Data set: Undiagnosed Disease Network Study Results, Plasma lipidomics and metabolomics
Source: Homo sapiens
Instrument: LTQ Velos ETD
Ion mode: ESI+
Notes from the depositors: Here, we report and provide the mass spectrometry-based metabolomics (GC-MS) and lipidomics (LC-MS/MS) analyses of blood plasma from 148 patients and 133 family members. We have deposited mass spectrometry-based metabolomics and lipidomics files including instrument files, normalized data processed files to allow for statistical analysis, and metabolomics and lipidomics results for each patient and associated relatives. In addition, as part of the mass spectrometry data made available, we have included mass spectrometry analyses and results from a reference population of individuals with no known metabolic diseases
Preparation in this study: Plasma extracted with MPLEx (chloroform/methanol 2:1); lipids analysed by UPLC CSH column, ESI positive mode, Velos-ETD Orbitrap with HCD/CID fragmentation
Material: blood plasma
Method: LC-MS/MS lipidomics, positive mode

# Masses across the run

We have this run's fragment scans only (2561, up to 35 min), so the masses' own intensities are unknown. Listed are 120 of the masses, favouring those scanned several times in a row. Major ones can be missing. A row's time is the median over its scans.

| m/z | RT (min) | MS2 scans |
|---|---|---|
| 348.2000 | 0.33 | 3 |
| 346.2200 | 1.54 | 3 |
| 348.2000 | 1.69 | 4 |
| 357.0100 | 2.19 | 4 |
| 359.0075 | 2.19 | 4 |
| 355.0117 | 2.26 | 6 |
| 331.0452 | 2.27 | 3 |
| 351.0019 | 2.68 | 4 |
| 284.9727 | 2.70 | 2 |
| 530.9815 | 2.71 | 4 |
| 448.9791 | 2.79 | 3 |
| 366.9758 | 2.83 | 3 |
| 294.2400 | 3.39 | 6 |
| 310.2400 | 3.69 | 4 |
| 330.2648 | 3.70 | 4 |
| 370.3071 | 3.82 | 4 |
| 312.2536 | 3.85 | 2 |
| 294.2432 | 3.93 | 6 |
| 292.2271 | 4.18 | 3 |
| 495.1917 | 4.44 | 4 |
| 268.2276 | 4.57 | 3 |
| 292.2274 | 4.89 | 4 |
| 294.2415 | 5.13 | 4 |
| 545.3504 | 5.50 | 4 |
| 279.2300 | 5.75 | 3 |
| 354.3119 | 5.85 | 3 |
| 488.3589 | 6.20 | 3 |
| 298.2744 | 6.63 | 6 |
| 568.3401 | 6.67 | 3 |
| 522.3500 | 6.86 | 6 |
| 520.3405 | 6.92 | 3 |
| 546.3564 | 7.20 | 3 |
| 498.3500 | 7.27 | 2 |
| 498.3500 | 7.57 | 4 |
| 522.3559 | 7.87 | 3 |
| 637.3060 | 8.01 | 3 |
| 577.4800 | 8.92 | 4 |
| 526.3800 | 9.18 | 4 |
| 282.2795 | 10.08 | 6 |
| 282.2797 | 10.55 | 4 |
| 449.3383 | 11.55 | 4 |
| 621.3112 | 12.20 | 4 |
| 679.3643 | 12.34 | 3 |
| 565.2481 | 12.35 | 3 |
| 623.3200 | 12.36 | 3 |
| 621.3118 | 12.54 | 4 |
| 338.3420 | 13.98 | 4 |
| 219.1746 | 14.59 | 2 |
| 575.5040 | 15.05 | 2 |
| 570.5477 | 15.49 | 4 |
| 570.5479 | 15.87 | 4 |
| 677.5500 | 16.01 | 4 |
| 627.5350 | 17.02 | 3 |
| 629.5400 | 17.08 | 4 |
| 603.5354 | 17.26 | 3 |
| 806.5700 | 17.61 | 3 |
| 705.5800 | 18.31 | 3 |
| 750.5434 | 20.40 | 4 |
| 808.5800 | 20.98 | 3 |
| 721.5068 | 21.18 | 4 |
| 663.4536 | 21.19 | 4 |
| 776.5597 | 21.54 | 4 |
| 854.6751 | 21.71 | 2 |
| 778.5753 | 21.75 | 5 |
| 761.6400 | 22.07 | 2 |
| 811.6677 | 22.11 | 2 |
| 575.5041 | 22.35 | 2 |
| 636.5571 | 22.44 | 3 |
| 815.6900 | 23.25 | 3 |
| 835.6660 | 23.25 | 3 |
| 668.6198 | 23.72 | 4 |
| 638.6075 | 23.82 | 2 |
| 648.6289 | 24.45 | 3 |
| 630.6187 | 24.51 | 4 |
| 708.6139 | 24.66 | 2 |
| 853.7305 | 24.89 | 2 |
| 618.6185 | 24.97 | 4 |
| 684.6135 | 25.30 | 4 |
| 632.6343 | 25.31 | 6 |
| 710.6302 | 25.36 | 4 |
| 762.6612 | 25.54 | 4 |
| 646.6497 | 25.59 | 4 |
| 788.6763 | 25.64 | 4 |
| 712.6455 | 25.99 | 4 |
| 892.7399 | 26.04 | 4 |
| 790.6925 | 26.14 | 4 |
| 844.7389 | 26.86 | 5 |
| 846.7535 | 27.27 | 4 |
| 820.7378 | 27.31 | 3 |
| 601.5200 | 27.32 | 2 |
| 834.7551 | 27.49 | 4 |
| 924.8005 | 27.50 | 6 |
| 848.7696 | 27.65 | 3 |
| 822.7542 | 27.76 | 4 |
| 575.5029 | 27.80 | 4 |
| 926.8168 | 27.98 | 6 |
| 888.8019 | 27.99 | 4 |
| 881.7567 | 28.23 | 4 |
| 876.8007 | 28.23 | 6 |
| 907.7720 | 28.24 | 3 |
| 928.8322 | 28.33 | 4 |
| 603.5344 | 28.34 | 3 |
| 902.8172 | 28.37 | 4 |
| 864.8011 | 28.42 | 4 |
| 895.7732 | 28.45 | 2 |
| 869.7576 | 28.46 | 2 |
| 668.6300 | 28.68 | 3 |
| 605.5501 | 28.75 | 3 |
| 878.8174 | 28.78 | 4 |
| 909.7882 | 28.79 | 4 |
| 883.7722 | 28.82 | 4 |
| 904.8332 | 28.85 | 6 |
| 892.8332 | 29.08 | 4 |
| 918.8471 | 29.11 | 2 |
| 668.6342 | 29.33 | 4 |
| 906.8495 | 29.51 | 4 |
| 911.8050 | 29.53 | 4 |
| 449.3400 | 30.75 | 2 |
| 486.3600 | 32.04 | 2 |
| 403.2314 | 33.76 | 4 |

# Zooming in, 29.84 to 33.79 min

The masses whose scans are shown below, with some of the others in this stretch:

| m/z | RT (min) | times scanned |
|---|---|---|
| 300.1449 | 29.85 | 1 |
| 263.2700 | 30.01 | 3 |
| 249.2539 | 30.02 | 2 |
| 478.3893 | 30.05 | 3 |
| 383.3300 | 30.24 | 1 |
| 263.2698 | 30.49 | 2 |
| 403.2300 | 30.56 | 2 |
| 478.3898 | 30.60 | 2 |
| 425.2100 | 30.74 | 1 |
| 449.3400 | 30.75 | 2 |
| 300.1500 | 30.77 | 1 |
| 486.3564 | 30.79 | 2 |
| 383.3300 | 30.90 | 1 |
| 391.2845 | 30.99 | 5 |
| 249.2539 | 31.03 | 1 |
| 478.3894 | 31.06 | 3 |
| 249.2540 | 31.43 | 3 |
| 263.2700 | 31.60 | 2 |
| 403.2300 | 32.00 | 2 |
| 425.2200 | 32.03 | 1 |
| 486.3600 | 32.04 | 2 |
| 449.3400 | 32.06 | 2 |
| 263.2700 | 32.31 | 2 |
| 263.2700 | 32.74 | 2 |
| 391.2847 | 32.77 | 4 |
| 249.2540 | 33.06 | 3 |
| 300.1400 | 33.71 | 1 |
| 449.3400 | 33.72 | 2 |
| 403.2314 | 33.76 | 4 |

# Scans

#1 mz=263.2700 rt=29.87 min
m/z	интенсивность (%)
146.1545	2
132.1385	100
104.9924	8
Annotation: Ion formula probably C14H35N2O2+.

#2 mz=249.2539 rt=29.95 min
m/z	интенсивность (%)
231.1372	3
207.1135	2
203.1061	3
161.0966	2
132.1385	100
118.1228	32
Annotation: Small ions: 132.1385 C7H18NO+, 118.1228 C6H16NO+. No formula scored well. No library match.

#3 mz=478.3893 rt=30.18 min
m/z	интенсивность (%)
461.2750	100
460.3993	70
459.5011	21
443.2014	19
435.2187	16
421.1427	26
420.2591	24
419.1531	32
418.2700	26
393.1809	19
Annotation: Ion formula probably C29H52NO4+. A better scan would help confirm this.

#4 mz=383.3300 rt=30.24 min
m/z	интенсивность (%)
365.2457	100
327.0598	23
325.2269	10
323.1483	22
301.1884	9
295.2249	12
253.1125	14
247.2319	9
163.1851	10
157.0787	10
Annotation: Ion formula probably C27H43O+. A better scan would help confirm this.

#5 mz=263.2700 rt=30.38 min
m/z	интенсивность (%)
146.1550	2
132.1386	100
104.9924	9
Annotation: Ion formula probably C14H35N2O2+.

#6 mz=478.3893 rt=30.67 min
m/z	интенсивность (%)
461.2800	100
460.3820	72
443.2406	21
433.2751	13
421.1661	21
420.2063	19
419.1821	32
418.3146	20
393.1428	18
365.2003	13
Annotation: Ion formula probably C29H52NO4+.

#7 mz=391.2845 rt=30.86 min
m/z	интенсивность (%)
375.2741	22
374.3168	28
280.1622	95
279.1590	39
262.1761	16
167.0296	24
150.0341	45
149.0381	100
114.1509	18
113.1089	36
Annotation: C24H39O4+; most likely C24H38O4 as [M+H]+. No structure assigned. Much of the strong signal is not assigned to this ion.

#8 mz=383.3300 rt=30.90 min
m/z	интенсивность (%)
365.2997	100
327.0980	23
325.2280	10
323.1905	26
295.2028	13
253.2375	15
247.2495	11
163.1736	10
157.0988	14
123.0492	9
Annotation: Ion formula probably C27H43O+. A better scan would help confirm this.

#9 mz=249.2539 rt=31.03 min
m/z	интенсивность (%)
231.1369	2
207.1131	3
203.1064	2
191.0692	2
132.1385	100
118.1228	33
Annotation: Small ions: 132.1385 C7H18NO+, 118.1228 C6H16NO+. No formula scored well. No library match.

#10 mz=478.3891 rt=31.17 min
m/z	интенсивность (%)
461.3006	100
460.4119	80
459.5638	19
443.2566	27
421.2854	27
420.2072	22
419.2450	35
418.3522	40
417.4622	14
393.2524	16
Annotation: Ion formula probably C29H52NO4+. A better scan would help confirm this.

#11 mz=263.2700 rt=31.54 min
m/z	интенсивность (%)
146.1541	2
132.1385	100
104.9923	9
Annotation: Ion formula probably C14H35N2O2+.

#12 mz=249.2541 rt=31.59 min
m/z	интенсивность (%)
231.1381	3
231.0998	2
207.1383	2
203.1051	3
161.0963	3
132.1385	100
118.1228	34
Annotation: Small ions: 132.1385 C7H18NO+, 118.1228 C6H16NO+. No formula scored well. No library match.

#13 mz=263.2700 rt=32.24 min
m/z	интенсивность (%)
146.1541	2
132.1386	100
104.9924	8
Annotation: Ion formula probably C14H35N2O2+.

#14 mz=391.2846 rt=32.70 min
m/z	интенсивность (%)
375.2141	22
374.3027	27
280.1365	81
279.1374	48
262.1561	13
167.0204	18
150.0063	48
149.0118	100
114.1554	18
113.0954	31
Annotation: Ion formula probably C24H39O4+. Much of the strong signal is not assigned to this ion.

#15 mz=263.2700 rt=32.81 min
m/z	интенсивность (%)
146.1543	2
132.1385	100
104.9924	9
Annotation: Ion formula probably C14H35N2O2+.

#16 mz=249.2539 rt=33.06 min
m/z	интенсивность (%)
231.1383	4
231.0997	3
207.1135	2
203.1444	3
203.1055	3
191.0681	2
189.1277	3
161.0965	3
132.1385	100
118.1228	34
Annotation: Small ions: 132.1385 C7H18NO+, 118.1228 C6H16NO+. No formula scored well. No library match.

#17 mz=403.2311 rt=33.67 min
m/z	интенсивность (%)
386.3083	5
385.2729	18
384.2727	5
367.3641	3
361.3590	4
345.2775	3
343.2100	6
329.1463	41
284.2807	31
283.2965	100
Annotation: Ion formula probably C20H35O8+. A better scan would help confirm this. Much of the strong signal is not assigned to this ion.

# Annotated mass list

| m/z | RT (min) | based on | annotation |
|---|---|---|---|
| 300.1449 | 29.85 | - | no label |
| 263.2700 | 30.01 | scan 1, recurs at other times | tentatively C14H35N2O2+ (perhaps background, or a peak's tail) |
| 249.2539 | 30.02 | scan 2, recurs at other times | no label (perhaps background, or a peak's tail) |
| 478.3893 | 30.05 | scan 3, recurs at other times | tentatively C29H52NO4+ (perhaps background, or a peak's tail) |
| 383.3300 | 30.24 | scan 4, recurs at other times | tentatively C27H43O+ (perhaps background, or a peak's tail) |
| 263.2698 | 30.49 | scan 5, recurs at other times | tentatively C14H35N2O2+ (perhaps background, or a peak's tail) |
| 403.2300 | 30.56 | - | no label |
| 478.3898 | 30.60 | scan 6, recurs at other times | tentatively C29H52NO4+ (perhaps background, or a peak's tail) |
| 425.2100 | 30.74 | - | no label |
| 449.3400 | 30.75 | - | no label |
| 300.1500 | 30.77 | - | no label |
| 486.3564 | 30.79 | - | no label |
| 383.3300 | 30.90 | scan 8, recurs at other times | tentatively C27H43O+ (perhaps background, or a peak's tail) |
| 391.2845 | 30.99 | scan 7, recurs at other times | probably C24H38O4 [M+H]+ (the spectrum may be mixed) (perhaps background, or a peak's tail) |
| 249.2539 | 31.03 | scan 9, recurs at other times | no label (perhaps background, or a peak's tail) |
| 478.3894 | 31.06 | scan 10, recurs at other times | tentatively C29H52NO4+ (perhaps background, or a peak's tail) |
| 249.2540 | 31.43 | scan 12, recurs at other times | no label (perhaps background, or a peak's tail) |
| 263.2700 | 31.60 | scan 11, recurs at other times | tentatively C14H35N2O2+ (perhaps background, or a peak's tail) |
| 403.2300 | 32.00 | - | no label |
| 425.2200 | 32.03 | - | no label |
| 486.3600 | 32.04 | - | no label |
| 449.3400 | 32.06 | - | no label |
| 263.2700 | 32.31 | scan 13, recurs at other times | tentatively C14H35N2O2+ (perhaps background, or a peak's tail) |
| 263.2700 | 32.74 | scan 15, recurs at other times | tentatively C14H35N2O2+ (perhaps background, or a peak's tail) |
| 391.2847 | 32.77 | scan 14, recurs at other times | tentatively C24H39O4+ (the spectrum may be mixed) (perhaps background, or a peak's tail) |
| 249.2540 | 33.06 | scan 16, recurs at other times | no label (perhaps background, or a peak's tail) |
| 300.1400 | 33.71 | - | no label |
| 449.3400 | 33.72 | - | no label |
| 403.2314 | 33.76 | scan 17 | tentatively C20H35O8+ (the spectrum may be mixed) |